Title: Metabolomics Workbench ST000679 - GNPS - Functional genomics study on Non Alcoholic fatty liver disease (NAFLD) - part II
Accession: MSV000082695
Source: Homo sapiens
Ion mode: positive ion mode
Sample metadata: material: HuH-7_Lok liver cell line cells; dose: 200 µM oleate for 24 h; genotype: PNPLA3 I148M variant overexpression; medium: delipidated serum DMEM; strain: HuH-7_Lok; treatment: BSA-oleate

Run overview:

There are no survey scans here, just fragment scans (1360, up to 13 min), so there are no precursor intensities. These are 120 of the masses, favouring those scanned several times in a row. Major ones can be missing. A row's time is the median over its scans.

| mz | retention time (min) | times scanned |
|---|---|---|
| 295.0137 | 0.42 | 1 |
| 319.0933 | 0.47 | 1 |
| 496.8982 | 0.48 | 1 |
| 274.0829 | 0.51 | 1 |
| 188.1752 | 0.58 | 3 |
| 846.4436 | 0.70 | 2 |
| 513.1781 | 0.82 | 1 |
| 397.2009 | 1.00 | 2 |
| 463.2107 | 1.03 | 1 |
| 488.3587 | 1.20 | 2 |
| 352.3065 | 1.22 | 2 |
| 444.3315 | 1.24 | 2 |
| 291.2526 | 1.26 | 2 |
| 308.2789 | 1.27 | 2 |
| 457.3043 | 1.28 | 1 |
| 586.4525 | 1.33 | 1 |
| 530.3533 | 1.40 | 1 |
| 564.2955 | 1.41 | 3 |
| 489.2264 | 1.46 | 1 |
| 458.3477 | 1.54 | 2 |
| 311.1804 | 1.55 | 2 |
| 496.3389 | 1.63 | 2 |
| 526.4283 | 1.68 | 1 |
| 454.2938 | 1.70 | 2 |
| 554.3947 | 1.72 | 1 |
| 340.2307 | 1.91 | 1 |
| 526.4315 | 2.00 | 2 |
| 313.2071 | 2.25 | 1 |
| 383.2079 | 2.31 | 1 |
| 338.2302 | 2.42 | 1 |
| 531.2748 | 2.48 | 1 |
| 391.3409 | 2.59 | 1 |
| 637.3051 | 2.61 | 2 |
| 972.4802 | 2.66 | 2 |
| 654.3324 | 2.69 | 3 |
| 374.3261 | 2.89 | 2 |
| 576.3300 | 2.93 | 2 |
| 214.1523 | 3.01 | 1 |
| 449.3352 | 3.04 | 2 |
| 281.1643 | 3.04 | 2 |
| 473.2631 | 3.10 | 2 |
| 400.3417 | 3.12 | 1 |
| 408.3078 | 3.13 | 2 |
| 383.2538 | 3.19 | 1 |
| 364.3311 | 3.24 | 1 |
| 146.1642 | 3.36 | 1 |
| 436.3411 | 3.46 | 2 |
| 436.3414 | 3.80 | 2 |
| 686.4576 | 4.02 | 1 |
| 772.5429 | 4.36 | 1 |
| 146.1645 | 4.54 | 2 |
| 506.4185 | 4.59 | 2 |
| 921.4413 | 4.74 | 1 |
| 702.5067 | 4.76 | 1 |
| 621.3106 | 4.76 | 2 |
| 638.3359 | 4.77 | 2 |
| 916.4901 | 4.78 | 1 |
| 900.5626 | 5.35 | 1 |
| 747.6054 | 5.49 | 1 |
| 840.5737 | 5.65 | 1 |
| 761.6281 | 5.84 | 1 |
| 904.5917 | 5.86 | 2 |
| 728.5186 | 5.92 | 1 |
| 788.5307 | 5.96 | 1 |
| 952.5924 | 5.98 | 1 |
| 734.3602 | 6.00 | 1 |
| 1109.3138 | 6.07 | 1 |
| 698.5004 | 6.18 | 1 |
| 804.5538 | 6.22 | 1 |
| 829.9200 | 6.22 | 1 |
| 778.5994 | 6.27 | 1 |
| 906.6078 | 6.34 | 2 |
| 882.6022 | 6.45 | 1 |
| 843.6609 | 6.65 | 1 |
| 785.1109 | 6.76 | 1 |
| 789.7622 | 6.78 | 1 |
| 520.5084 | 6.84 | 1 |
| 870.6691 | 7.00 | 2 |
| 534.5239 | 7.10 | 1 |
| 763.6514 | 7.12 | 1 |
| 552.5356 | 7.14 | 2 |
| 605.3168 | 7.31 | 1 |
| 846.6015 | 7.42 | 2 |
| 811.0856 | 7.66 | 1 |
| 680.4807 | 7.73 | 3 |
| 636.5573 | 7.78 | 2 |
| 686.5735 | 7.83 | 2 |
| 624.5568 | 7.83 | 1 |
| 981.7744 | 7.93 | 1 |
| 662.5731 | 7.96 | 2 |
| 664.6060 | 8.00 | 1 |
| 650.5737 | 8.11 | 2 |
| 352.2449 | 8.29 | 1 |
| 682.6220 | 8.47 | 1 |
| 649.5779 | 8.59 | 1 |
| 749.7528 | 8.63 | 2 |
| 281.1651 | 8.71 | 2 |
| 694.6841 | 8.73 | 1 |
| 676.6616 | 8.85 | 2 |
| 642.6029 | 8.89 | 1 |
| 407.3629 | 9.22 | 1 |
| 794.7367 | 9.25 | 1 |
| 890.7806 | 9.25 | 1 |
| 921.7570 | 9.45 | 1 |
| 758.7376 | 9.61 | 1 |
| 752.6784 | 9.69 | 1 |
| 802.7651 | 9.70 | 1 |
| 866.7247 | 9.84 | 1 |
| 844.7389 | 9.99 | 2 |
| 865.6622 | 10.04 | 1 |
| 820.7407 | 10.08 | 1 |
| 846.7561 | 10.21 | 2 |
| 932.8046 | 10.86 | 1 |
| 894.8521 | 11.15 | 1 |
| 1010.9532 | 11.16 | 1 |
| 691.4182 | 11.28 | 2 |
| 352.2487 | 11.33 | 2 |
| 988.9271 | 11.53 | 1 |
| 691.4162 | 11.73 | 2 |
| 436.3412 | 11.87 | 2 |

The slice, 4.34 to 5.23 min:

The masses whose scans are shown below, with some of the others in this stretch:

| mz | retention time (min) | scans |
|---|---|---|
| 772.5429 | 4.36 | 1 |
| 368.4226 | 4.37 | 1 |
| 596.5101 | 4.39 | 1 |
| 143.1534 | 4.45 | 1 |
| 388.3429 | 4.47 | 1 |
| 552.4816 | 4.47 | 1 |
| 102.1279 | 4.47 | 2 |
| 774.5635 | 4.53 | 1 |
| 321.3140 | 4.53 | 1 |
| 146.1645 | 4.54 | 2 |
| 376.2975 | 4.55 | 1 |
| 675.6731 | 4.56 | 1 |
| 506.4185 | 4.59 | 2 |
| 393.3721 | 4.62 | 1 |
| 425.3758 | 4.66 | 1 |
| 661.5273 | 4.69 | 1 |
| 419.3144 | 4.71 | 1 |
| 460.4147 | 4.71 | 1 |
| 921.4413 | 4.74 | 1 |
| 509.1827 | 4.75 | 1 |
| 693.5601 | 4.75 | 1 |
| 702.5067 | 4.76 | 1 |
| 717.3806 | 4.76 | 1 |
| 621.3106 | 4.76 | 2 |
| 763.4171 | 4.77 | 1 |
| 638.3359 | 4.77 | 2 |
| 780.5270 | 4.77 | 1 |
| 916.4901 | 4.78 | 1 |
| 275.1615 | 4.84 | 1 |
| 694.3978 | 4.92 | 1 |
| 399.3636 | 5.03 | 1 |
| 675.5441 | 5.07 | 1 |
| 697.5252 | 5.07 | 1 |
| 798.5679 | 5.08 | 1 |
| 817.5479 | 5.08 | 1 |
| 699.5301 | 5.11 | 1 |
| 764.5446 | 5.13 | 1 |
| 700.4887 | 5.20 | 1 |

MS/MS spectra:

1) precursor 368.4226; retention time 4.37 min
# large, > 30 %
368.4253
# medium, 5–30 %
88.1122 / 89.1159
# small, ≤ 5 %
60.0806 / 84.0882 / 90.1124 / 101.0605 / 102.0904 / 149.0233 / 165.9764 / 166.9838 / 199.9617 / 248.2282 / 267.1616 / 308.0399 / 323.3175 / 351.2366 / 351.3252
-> Tentative composition C25H54N+. (p = 0.58).
Assigned peaks: m/z 368.4253 C25H54N+ precursor; m/z 88.1122 C5H14N+; m/z 60.0806 C3H10N+
Possible structures for C25H54N [M]+ (probability): icosyl-dimethyl-propylazanium, CCCCCCCCCCCCCCCCCCCC[N+](C)(C)CCC 0.41; other 0.59

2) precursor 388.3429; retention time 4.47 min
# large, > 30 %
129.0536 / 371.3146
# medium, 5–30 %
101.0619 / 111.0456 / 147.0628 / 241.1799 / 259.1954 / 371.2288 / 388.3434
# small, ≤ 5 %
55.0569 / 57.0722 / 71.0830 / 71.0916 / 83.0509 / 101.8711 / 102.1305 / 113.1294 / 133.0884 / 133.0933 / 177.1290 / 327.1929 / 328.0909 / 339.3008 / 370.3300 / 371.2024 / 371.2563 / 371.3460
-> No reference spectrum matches. Ranked ion formulas (unconfirmed): C22H46NO4+, score 0.85. If C22H46NO4+: fragments: 371.3146 C22H43O4+, 129.0536 C6H9O3+. Neutral losses: NH3 to 371.3146.

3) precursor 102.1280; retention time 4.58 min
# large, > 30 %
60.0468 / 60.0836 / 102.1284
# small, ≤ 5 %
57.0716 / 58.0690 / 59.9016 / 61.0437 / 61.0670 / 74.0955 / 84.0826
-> Tentative composition C6H16N+.

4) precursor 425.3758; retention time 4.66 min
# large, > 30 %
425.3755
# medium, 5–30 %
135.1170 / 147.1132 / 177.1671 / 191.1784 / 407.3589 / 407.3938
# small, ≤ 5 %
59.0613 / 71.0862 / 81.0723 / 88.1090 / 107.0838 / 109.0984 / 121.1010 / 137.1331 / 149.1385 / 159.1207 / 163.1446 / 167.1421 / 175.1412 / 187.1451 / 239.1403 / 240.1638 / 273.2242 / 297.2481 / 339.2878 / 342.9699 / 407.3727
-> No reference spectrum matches. Formula: undetermined. Small ions: 149.1385 C5H17N4O+, 137.1331 C10H17+, 135.1170 C10H15+, 121.1010 C9H13+, 59.0613 C2H7N2+.

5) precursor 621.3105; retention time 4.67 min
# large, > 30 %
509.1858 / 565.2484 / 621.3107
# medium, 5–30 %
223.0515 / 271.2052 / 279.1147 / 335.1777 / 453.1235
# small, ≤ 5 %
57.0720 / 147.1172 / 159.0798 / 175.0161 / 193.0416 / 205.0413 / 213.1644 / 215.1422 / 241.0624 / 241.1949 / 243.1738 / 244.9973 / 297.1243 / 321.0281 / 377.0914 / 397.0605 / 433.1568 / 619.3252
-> Likely formula C33H50O7P2 ([M+H]+, ion C33H51O7P2+). (p = 0.95).
Assigned peaks: m/z 621.3107 C33H51O7P2+ precursor; m/z 565.2484 C29H43O7P2+ (C4H8 lost); m/z 509.1858 C25H35O7P2+; m/z 453.1235 C21H27O7P2+; m/z 397.0605 C17H19O7P2+; m/z 279.1147 C15H20O3P+; m/z 271.2052 C19H27O+; m/z 223.0515 C11H12O3P+; m/z 215.1422 C15H19O+

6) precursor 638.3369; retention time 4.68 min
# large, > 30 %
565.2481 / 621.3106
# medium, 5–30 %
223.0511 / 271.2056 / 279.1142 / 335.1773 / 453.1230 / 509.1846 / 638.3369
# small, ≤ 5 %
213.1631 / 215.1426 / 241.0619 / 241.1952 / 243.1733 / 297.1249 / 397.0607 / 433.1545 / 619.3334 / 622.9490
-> Appears at about the same time as scan 5, and the two masses fit one molecule, C33H50O7P2, as [M+H]+ there and [M+NH4]+ here. So this ion is probably C33H54NO7P2+.
Assigned peaks: m/z 638.3369 C33H54NO7P2+ precursor; m/z 621.3106 C33H51O7P2+ (NH3 lost); m/z 565.2481 C29H43O7P2+ (C4H11N lost); m/z 509.1846 C25H35O7P2+; m/z 453.1230 C21H27O7P2+; m/z 279.1142 C15H20O3P+; m/z 271.2056 C19H27O+; m/z 223.0511 C11H12O3P+
Possible structures for C33H50O7P2 [M+NH4]+ (probability): CC(C)(C)c1ccc(OP2OCC3(CO2)COP(=O)(Oc2ccc(C(C)(C)C)cc2C(C)(C)C)OC3)c(C(C)(C)C)c1 0.39; other 0.61

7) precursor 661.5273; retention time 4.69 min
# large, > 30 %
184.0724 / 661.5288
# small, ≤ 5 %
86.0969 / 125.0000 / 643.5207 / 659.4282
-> SM 31:1;O2, C36H73N2O6P, [M+H]+; sphingomyelin by its class-specific fragments.
Assigned peaks: m/z 661.5288 C36H74N2O6P+ precursor; m/z 184.0724 C5H15NO4P+

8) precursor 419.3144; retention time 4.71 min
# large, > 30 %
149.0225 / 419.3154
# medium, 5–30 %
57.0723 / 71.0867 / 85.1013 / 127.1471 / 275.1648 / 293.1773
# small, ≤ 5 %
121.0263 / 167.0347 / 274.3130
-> Likely Diisononyl phthalate, CC(C)CCCCCCOC(=O)c1ccccc1C(=O)OCCCCCCC(C)C or a close isomer (C26H42O4, [M+H]+). (p = 0.76).
Assigned peaks: m/z 419.3154 C26H43O4+ precursor; m/z 275.1648 C17H23O3+; m/z 167.0347 C8H7O4+; m/z 149.0225 C8H5O3+; m/z 127.1471 C9H19+; m/z 85.1013 C6H13+

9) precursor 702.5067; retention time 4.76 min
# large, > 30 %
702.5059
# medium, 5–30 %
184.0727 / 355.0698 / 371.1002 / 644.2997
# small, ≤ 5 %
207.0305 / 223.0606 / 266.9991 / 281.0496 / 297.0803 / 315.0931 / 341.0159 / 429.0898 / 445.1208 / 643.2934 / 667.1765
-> PC 30:2, C38H72NO8P, [M+H]+; phosphatidylcholine by its class-specific fragments. Only the total of carbons and double bonds is known.
Assigned peaks: m/z 702.5059 C38H73NO8P+ precursor; m/z 223.0606 C11H11O5+; m/z 184.0727 C5H15NO4P+

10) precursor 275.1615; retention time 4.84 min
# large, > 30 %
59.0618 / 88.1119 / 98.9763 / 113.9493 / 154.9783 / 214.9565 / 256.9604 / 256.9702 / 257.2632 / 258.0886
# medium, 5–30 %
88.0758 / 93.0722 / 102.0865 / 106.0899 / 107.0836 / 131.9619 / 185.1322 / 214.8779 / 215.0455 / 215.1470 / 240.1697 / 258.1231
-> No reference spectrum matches. Formula: undetermined. Small ions: 88.1119 C5H14N+, 88.0758 C4H10NO+.

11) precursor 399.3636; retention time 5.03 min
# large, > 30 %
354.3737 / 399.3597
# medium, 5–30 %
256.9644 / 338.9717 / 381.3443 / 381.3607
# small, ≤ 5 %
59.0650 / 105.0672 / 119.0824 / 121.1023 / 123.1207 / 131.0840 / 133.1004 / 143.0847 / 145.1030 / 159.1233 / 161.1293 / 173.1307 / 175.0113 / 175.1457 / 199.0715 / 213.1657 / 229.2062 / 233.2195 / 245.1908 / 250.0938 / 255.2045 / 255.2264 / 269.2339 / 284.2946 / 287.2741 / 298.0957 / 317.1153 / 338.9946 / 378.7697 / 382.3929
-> Tentative composition C28H47O+.

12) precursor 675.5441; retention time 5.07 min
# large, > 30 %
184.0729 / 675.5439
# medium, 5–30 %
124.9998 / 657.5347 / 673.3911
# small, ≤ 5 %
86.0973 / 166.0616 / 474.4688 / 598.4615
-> [M+H]+ of SM 32:1;O2, C37H75N2O6P (rule-based lipid annotation). Only the total of carbons and double bonds is known.
Assigned peaks: m/z 675.5439 C37H76N2O6P+ precursor; m/z 657.5347 C37H74N2O5P+ (H2O lost); m/z 184.0729 C5H15NO4P+; m/z 124.9998 C2H6O4P+

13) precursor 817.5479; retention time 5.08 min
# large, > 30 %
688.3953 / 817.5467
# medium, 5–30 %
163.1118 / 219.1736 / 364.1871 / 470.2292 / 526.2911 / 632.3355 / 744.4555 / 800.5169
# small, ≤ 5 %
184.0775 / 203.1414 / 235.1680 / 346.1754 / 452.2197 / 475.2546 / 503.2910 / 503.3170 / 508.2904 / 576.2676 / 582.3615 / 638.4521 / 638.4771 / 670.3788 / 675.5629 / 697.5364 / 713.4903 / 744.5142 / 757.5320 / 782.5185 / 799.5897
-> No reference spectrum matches. Formula: undetermined. Neutral losses: NH3 to 800.5169. Small ions: 163.1118 C11H15O+.

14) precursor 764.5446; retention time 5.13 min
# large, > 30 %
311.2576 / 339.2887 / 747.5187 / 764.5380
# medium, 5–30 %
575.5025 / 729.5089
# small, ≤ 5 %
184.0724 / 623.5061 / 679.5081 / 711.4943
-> Tentative composition C40H79NO10P+.
Assigned peaks: m/z 764.5380 C40H79NO10P+ precursor; m/z 747.5187 C40H76O10P+ (NH3 lost); m/z 729.5089 C40H74O9P+ (H2O + NH3 lost); m/z 575.5025 C37H67O4+; m/z 339.2887 C21H39O3+; m/z 311.2576 C19H35O3+

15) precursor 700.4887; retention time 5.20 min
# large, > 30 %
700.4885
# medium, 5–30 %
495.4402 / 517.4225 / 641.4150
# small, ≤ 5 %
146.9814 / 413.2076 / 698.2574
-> Lipid PC 28:0 (C36H72NO8P, [M+Na]+), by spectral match.
Assigned peaks: m/z 700.4885 C36H72NNaO8P+ precursor; m/z 641.4150 C33H63NaO8P+ (C3H9N lost); m/z 413.2076 C19H35NaO6P+; m/z 146.9814 C2H5NaO4P+

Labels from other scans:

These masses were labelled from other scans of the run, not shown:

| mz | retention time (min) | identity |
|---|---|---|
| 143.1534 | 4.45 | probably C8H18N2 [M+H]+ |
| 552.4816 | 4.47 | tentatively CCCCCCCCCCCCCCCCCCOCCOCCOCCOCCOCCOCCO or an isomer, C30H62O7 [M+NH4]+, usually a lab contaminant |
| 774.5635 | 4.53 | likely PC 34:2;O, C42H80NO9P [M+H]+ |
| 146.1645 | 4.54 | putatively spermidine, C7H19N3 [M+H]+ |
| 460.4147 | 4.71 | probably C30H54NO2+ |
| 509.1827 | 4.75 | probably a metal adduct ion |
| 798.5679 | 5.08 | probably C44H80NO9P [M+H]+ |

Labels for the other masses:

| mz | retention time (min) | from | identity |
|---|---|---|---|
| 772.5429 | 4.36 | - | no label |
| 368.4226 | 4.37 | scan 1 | tentatively C25H54N+ |
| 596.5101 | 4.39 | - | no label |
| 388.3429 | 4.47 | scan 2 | no label |
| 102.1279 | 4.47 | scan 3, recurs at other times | tentatively C6H16N+ (perhaps background, or a peak's tail) |
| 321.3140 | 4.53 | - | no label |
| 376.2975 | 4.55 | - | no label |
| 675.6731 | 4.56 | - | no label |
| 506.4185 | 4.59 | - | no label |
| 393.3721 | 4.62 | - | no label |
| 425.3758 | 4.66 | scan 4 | no label |
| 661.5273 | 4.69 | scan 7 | SM 31:1;O2, C36H73N2O6P [M+H]+ |
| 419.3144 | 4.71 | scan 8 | likely Diisononyl phthalate or an isomer, C26H42O4 [M+H]+, usually a lab contaminant |
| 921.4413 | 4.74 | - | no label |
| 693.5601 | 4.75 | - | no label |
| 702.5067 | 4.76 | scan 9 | PC 30:2, C38H72NO8P [M+H]+ |
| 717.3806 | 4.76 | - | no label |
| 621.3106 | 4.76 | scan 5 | probably C33H50O7P2 [M+H]+ |
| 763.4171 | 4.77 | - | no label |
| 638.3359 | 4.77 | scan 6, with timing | probably [M+NH4]+ of the molecule that gives 621.3106 (C33H50O7P2) |
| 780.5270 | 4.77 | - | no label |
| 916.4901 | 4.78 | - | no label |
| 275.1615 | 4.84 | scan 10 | no label |
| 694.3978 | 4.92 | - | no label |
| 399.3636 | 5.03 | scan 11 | tentatively C28H47O+ |
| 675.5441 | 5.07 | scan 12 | SM 32:1;O2, C37H75N2O6P [M+H]+ |
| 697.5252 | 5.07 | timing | probably [M+Na]+ of the molecule that gives 675.5441 (SM 32:1;O2) |
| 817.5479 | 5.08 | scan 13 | no label |
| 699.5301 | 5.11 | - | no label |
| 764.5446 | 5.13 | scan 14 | tentatively C40H79NO10P+ |
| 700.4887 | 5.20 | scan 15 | putatively PC 28:0, C36H72NO8P [M+Na]+ |

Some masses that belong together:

- At 4.76 min, 2 masses probably come from one molecule, C33H50O7P2: 621.3106 [M+H]+ and 638.3359 [M+NH4]+.
- At 5.07 min, 2 masses probably come from one molecule, SM 32:1;O2 (C37H75N2O6P): 675.5441 [M+H]+ and 697.5252 [M+Na]+.